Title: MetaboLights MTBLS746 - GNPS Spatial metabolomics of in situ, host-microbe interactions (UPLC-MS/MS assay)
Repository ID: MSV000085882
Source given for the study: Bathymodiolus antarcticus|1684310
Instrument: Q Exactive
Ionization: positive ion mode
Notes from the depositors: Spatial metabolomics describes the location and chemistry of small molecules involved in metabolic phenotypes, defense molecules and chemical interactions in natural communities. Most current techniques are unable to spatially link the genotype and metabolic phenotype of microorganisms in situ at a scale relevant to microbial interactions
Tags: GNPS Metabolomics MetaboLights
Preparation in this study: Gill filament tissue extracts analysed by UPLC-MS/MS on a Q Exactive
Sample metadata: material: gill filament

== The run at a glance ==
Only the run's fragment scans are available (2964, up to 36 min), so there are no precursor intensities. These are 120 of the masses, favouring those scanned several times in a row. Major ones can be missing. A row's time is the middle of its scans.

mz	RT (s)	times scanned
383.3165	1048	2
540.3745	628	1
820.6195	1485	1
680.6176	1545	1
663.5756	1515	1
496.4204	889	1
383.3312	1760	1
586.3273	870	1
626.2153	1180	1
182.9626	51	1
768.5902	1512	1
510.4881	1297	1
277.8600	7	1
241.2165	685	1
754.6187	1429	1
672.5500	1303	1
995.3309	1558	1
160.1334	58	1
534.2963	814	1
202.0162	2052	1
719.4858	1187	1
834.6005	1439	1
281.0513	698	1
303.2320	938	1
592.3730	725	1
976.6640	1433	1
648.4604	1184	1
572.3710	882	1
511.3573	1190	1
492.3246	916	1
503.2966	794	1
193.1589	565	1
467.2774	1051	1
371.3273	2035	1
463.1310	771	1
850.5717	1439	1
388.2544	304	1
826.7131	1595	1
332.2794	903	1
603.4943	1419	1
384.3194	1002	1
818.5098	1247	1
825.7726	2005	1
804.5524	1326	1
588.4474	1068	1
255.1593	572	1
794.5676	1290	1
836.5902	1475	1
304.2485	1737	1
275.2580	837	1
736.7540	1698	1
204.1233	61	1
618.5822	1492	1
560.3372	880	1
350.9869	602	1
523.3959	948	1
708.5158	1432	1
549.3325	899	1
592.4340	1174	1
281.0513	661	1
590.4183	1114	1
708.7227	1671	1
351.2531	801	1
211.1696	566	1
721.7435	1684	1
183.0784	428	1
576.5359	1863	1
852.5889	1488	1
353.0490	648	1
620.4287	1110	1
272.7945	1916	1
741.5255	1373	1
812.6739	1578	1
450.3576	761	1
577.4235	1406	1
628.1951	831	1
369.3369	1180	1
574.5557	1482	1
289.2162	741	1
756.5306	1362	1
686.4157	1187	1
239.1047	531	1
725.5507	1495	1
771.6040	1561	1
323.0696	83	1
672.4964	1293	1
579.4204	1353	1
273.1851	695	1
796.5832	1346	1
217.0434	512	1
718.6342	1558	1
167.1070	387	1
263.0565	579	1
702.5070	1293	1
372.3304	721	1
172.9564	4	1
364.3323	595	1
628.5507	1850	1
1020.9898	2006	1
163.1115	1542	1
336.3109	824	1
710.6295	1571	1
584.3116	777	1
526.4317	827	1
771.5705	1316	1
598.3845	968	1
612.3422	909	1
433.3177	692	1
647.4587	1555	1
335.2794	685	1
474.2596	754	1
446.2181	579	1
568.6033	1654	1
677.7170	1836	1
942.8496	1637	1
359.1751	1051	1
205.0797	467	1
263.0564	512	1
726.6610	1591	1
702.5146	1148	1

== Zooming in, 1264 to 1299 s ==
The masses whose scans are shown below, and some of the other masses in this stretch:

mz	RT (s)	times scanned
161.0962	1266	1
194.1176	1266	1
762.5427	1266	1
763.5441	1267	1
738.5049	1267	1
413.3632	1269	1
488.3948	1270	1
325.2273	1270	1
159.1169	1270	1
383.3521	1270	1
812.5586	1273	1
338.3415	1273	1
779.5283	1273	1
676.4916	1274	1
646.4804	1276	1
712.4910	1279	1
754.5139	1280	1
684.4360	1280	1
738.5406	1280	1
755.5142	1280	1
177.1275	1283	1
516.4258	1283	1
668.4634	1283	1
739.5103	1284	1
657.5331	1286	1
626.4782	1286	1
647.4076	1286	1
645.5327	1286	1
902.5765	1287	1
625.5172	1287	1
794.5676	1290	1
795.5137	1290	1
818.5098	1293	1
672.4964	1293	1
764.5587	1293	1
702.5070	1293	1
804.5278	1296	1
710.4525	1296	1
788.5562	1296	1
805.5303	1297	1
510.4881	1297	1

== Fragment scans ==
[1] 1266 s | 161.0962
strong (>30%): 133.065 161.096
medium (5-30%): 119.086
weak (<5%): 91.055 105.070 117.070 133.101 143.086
Ion formula C11H13O+; adduct and structure open.
Assigned peaks:
m/z 161.096 precursor
m/z 133.101 C10H13+ (loss of CO)
m/z 133.065 C9H9O+ (loss of C2H4)
m/z 119.086 C9H11+ (loss of C2H2O)
m/z 105.070 C8H9+ (loss of C3H4O)
m/z 91.055 C7H7+ (loss of C4H6O)

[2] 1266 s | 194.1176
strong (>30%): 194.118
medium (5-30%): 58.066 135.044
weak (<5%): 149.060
Ion C11H16NO2+, likely [M+H]+ of C11H15NO2; structure open.
Assigned peaks:
m/z 194.118 precursor
m/z 149.060 C9H9O2+ (loss of C2H7N)
m/z 135.044 C8H7O2+ (loss of C3H9N)
m/z 58.066 C3H8N+
Chance of each structure for C11H15NO2 [M+H]+:
1,3-Benzodioxolylbutanamine, CCC(N)Cc1ccc2c(c1)OCO2 27%
3-[[ethyl(methyl)amino]methyl]benzoic acid, CCN(C)Cc1cccc(C(=O)O)c1 7%
4-[[ethyl(methyl)amino]methyl]benzoic acid, CCN(C)Cc1ccc(C(=O)O)cc1 3%
CNC(C)Cc1cccc(C(=O)O)c1 (in silico) 3%
none of these 60%

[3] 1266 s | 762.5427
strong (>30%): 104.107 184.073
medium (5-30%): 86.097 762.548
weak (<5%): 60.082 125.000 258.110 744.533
Lipid: PC O-36:7 (C44H76NO7P, [M+H]+).
Assigned peaks:
m/z 762.548 precursor
m/z 184.073 C5H15NO4P+
m/z 104.107 C5H14NO+
m/z 86.097 C5H12N+
m/z 60.082 C3H10N+

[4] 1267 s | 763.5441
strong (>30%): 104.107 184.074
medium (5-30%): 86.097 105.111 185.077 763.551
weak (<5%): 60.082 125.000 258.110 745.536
Low-mass fragments fit 104.107 C5H14NO+, 86.097 C5H12N+. Possible markers: 104.107 (choline).

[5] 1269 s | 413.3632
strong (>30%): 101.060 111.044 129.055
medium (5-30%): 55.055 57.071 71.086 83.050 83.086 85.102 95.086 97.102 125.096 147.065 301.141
Ion C25H49O4+, likely [M+H]+ of C25H48O4; structure open. Class: Fatty Acyls.
Assigned peaks:
m/z 147.065 C6H11O4+
m/z 129.055 C6H9O3+
m/z 125.096 C8H13O+
m/z 111.044 C6H7O2+
m/z 101.060 C5H9O2+
m/z 97.102 C7H13+
m/z 95.086 C7H11+
m/z 85.102 C6H13+
m/z 83.086 C6H11+
m/z 83.050 C5H7O+
m/z 71.086 C5H11+
m/z 57.071 C4H9+
m/z 55.055 C4H7+

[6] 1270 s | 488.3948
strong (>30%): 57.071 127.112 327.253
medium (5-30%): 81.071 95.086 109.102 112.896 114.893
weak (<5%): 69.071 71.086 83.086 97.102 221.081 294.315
Best ion formula, uncertain: C27H54NO6+.
Assigned peaks:
m/z 127.112 C8H15O+
m/z 109.102 C8H13+
m/z 95.086 C7H11+
m/z 81.071 C6H9+
m/z 57.071 C4H9+

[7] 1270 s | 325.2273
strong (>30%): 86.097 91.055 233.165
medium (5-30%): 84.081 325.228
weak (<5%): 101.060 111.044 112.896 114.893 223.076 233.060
Ion formula C21H29N2O+; adduct and structure open.
Assigned peaks:
m/z 325.228 precursor
m/z 233.165 C14H21N2O+ (loss of C7H8)
m/z 91.055 C7H7+
m/z 86.097 C5H12N+
m/z 84.081 C5H10N+

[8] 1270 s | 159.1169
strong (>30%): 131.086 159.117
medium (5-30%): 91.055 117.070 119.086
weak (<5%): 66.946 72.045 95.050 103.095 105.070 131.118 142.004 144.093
Ion formula C12H15+; adduct and structure open.
Assigned peaks:
m/z 159.117 precursor
m/z 131.086 C10H11+ (loss of C2H4)
m/z 119.086 C9H11+ (loss of C3H4)
m/z 117.070 C9H9+ (loss of C3H6)
m/z 105.070 C8H9+ (loss of C4H6)
m/z 91.055 C7H7+ (loss of C5H8)

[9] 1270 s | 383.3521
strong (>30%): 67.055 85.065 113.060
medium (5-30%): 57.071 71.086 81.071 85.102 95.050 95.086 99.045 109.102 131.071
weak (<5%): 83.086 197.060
Ion C24H47O3+, likely [M+H]+ of C24H46O3; structure open. Class: Fatty Acyls.
Assigned peaks:
m/z 131.071 C6H11O3+
m/z 113.060 C6H9O2+
m/z 109.102 C8H13+
m/z 99.045 C5H7O2+
m/z 95.086 C7H11+
m/z 95.050 C6H7O+
m/z 85.102 C6H13+
m/z 85.065 C5H9O+
m/z 81.071 C6H9+
m/z 71.086 C5H11+
m/z 67.055 C5H7+
m/z 57.071 C4H9+

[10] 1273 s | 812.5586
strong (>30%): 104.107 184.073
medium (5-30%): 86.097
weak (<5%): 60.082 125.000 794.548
Low-mass fragments fit 104.107 C5H14NO+, 86.097 C5H12N+. Possible markers: 104.107 (choline).

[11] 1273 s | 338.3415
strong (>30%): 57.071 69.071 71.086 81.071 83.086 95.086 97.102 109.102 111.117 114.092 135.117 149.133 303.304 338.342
Ion formula C22H44NO+; adduct and structure open. Class: Fatty Acyls. May be an in-source fragment.
Assigned peaks:
m/z 338.342 precursor
m/z 149.133 C11H17+
m/z 135.117 C10H15+
m/z 114.092 C6H12NO+
m/z 111.117 C8H15+
m/z 109.102 C8H13+
m/z 97.102 C7H13+
m/z 95.086 C7H11+
m/z 83.086 C6H11+
m/z 81.071 C6H9+
m/z 71.086 C5H11+
m/z 69.071 C5H9+
m/z 57.071 C4H9+

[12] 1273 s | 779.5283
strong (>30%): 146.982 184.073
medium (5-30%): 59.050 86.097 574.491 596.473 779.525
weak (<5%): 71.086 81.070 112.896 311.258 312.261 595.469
Low-mass fragments fit 86.097 C5H12N+, 59.050 C3H7O+.

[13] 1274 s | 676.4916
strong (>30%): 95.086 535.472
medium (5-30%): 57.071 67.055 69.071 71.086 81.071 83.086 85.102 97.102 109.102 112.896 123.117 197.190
phosphatidylethanolamine; PE 31:1; C36H70NO8P; [M+H]+. Only the total of carbons and double bonds is known.
Assigned peaks:
m/z 535.472 C34H63O4+
m/z 197.190 C13H25O+
m/z 123.117 C9H15+
m/z 109.102 C8H13+
m/z 97.102 C7H13+
m/z 95.086 C7H11+
m/z 85.102 C6H13+
m/z 83.086 C6H11+
m/z 81.071 C6H9+
m/z 71.086 C5H11+
m/z 69.071 C5H9+
m/z 67.055 C5H7+
m/z 57.071 C4H9+

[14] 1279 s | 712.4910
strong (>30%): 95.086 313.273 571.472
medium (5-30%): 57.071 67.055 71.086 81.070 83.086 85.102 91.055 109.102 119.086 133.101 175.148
PE 34:4, C39H70NO8P, [M+H]+; phosphatidylethanolamine by its class-specific fragments.
Assigned peaks:
m/z 175.148 C13H19+
m/z 133.101 C10H13+
m/z 119.086 C9H11+
m/z 109.102 C8H13+
m/z 95.086 C7H11+
m/z 91.055 C7H7+
m/z 85.102 C6H13+
m/z 83.086 C6H11+
m/z 81.070 C6H9+
m/z 71.086 C5H11+
m/z 67.055 C5H7+
m/z 57.071 C4H9+

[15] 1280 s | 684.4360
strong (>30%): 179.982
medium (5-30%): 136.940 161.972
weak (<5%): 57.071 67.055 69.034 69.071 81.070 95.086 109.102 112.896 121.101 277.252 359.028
Tentatively the lipid PE O-30:2 (C35H68NO7P, [M+K]+). Another ion of the same compound would help confirm this.
Assigned peaks:
m/z 179.982 C2H8KNO4P+
m/z 161.972 C2H6KNO3P+
m/z 95.086 C7H11+
m/z 81.070 C6H9+

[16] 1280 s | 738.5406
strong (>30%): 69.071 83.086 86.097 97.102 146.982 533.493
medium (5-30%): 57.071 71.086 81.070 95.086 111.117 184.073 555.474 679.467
Ion C40H78NNaO7P+, likely [M+Na]+ of C40H78NO7P; structure open. Class: Glycerophospholipids.
Assigned peaks:
m/z 533.493 C33H66NaO3+
m/z 146.982 C2H5NaO4P+
m/z 111.117 C8H15+
m/z 97.102 C7H13+
m/z 95.086 C7H11+
m/z 86.097 C5H12N+
m/z 83.086 C6H11+
m/z 81.070 C6H9+
m/z 71.086 C5H11+
m/z 69.071 C5H9+
m/z 57.071 C4H9+

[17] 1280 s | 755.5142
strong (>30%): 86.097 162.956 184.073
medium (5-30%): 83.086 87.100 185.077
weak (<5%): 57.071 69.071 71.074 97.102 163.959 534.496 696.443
Low-mass fragments fit 86.097 C5H12N+, 83.086 C6H11+.

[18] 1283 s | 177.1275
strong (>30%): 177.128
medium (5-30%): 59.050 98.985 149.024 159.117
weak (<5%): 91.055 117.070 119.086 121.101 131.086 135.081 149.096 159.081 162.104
Ion formula C12H17O+; adduct and structure open.
Assigned peaks:
m/z 177.128 precursor
m/z 159.117 C12H15+ (loss of H2O)
m/z 149.096 C10H13O+ (loss of C2H4)
m/z 131.086 C10H11+ (loss of C2H6O)
m/z 121.101 C9H13+ (loss of C3H4O)
m/z 119.086 C9H11+ (loss of C3H6O)
m/z 117.070 C9H9+ (loss of C3H8O)
m/z 91.055 C7H7+ (loss of C5H10O)
m/z 59.050 C3H7O+

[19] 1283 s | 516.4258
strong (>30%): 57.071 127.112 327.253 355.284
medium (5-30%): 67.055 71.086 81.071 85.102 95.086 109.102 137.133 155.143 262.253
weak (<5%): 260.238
Ion formula C29H58NO6+; adduct and structure open. Class: Glycerolipids.
Assigned peaks:
m/z 355.284 C21H39O4+
m/z 262.253 C18H32N+
m/z 155.143 C10H19O+
m/z 137.133 C10H17+
m/z 127.112 C8H15O+
m/z 109.102 C8H13+
m/z 95.086 C7H11+
m/z 85.102 C6H13+
m/z 81.071 C6H9+
m/z 71.086 C5H11+
m/z 67.055 C5H7+
m/z 57.071 C4H9+

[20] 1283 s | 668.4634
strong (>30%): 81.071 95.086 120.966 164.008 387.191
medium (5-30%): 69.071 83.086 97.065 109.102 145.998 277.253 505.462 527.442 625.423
Elutes with scan 15, and the two masses fit one molecule, C35H68NO7P, as [M+K]+ there and [M+Na]+ here. The ion is then C35H68NNaO7P+.
Assigned peaks:
m/z 625.423 C33H63NaO7P+ (loss of C2H5N)
m/z 164.008 C2H8NNaO4P+
m/z 145.998 C2H6NNaO3P+
m/z 109.102 C8H13+
m/z 97.065 C6H9O+
m/z 95.086 C7H11+
m/z 83.086 C6H11+
m/z 81.071 C6H9+
m/z 69.071 C5H9+

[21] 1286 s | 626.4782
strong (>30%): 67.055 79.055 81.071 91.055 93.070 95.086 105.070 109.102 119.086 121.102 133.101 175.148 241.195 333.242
Ion C39H64NO5+, likely [M+NH4]+ of C39H60O5; structure open.
Assigned peaks:
m/z 241.195 C18H25+
m/z 175.148 C13H19+
m/z 133.101 C10H13+
m/z 121.102 C9H13+
m/z 119.086 C9H11+
m/z 109.102 C8H13+
m/z 105.070 C8H9+
m/z 95.086 C7H11+
m/z 93.070 C7H9+
m/z 91.055 C7H7+
m/z 81.071 C6H9+
m/z 79.055 C6H7+
m/z 67.055 C5H7+

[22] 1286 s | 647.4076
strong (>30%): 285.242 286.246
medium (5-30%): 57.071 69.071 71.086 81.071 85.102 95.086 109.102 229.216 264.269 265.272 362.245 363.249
Comes out with scan 21, and the two masses fit one molecule, C39H60O5, as [M+NH4]+ there and [M+K]+ here. So this ion is probably C39H60KO5+.

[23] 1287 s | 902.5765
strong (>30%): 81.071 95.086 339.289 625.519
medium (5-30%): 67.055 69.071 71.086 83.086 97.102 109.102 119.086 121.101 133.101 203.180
phosphatidylinositol; PI 38:5; C47H81O13P; [M+NH4]+. Only the total of carbons and double bonds is known.
Assigned peaks:
m/z 625.519 C34H74O7P+
m/z 203.180 C15H23+
m/z 133.101 C10H13+
m/z 121.101 C9H13+
m/z 119.086 C9H11+
m/z 109.102 C8H13+
m/z 97.102 C7H13+
m/z 95.086 C7H11+
m/z 83.086 C6H11+
m/z 81.071 C6H9+
m/z 71.086 C5H11+
m/z 69.071 C5H9+
m/z 67.055 C5H7+

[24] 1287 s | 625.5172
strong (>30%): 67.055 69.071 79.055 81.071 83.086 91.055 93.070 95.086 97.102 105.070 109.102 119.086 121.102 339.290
Ion formula C41H69O4+; adduct and structure open. Class: Glycerolipids.
Assigned peaks:
m/z 339.290 C21H39O3+
m/z 121.102 C9H13+
m/z 119.086 C9H11+
m/z 109.102 C8H13+
m/z 105.070 C8H9+
m/z 97.102 C7H13+
m/z 95.086 C7H11+
m/z 93.070 C7H9+
m/z 91.055 C7H7+
m/z 83.086 C6H11+
m/z 81.071 C6H9+
m/z 79.055 C6H7+
m/z 69.071 C5H9+
m/z 67.055 C5H7+

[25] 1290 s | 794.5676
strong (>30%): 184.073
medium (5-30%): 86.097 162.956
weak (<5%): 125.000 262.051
Ion formula C45H81NO8P+; adduct and structure open. Class: Glycerophospholipids.
Assigned peaks:
m/z 184.073 C5H15NO4P+
m/z 86.097 C5H12N+

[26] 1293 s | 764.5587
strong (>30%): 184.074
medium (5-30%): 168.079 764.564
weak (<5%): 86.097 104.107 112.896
[M+H]+ of PC O-36:6, C44H78NO7P (rule-based lipid annotation). Only the total of carbons and double bonds is known.
Assigned peaks:
m/z 764.564 precursor
m/z 184.074 C5H15NO4P+
m/z 168.079 C5H15NO3P+
m/z 86.097 C5H12N+

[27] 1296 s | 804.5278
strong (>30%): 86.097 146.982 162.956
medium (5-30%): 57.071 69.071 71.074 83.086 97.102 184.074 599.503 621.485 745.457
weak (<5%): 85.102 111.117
Low-mass fragments fit 97.102 C7H13+, 86.097 C5H12N+, 83.086 C6H11+, 69.071 C5H9+.

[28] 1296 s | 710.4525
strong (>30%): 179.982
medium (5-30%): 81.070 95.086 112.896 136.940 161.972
Likely the lipid PE O-32:3 (C37H70NO7P, [M+K]+). Another ion of the same compound would help confirm this.
Assigned peaks:
m/z 179.982 C2H8KNO4P+
m/z 161.972 C2H6KNO3P+
m/z 95.086 C7H11+
m/z 81.070 C6H9+

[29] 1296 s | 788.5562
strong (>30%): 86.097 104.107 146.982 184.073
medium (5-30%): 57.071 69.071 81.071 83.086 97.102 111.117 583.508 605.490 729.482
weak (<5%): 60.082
Best ion formula, uncertain: C44H80NNaO7P+. Class: Glycerophospholipids.
Assigned peaks:
m/z 583.508 C37H68NaO3+
m/z 146.982 C2H5NaO4P+
m/z 111.117 C8H15+
m/z 104.107 C5H14NO+
m/z 97.102 C7H13+
m/z 86.097 C5H12N+
m/z 83.086 C6H11+
m/z 81.071 C6H9+
m/z 69.071 C5H9+
m/z 60.082 C3H10N+
m/z 57.071 C4H9+

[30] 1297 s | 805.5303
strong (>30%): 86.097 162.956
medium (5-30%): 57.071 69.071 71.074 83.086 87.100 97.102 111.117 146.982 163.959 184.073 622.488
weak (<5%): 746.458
Low-mass fragments fit 111.117 C8H15+, 97.102 C7H13+, 86.097 C5H12N+, 83.086 C6H11+, 69.071 C5H9+.

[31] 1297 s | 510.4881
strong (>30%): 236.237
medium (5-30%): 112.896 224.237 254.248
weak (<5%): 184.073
Likely the lipid Cer 32:1;O2 (C32H63NO3, [M+H]+).
Assigned peaks:
m/z 254.248 C16H32NO+
m/z 236.237 C16H30N+
m/z 224.237 C15H30N+

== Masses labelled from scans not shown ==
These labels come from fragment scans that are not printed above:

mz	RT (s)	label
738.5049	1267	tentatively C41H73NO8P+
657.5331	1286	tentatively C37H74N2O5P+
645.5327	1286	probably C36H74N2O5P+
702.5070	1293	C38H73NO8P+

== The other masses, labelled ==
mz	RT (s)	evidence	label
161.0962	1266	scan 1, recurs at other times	C11H13O+ (perhaps background, or a peak's tail)
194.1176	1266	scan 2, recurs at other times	probably C11H15NO2 [M+H]+ (perhaps background, or a peak's tail)
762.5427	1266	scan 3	PC O-36:7, C44H76NO7P [M+H]+
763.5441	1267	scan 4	unlabelled
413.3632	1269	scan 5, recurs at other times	probably C25H48O4 [M+H]+ (perhaps background, or a peak's tail)
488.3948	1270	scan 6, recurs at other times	tentatively C27H54NO6+ (perhaps background, or a peak's tail)
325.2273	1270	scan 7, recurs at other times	C21H29N2O+ (perhaps background, or a peak's tail)
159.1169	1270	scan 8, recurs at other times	C12H15+ (perhaps background, or a peak's tail)
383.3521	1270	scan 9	probably C24H46O3 [M+H]+
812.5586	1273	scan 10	unlabelled
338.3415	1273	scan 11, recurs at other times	C22H44NO+ (perhaps background, or a peak's tail)
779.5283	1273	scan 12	unlabelled
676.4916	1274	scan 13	PE 31:1, C36H70NO8P [M+H]+
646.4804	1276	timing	probably [M+H]+ of the molecule that gives 684.4360 (tentatively PE O-30:2)
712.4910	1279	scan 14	PE 34:4, C39H70NO8P [M+H]+
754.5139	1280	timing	probably [M+K]+ of the molecule that gives 738.5406 (C40H78NO7P)
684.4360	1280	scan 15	tentatively PE O-30:2, C35H68NO7P [M+K]+
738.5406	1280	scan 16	probably C40H78NO7P [M+Na]+
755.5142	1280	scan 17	unlabelled
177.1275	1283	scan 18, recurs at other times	C12H17O+ (perhaps background, or a peak's tail)
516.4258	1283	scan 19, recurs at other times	C29H58NO6+ (perhaps background, or a peak's tail)
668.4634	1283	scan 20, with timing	probably [M+Na]+ of the molecule that gives 684.4360 (tentatively PE O-30:2)
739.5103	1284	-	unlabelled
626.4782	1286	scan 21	probably C39H60O5 [M+NH4]+
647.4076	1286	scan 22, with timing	probably [M+K]+ of the molecule that gives 626.4782 (C39H60O5)
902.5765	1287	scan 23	PI 38:5, C47H81O13P [M+NH4]+
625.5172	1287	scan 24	C41H69O4+
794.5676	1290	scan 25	C45H81NO8P+
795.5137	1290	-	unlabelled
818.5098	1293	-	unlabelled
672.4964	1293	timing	probably [M+H]+ of the molecule that gives 710.4525 (likely PE O-32:3)
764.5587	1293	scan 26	PC O-36:6, C44H78NO7P [M+H]+
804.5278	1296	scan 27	unlabelled
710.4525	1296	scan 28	likely PE O-32:3, C37H70NO7P [M+K]+
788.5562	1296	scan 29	tentatively C44H80NNaO7P+
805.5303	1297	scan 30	unlabelled
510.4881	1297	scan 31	likely Cer 32:1;O2, C32H63NO3 [M+H]+

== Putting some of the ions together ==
- At 1280 s, 3 masses probably come from one molecule, tentatively PE O-30:2 (C35H68NO7P): 684.4360 [M+K]+, 646.4804 [M+H]+ and 668.4634 [M+Na]+.
- At 1280 s, 2 masses probably come from one molecule, C40H78NO7P: 738.5406 [M+Na]+ and 754.5139 [M+K]+.
- At 1286 s, 2 masses probably come from one molecule, C39H60O5: 626.4782 [M+NH4]+ and 647.4076 [M+K]+.
- At 1296 s, 2 masses probably come from one molecule, likely PE O-32:3 (C37H70NO7P): 710.4525 [M+K]+ and 672.4964 [M+H]+.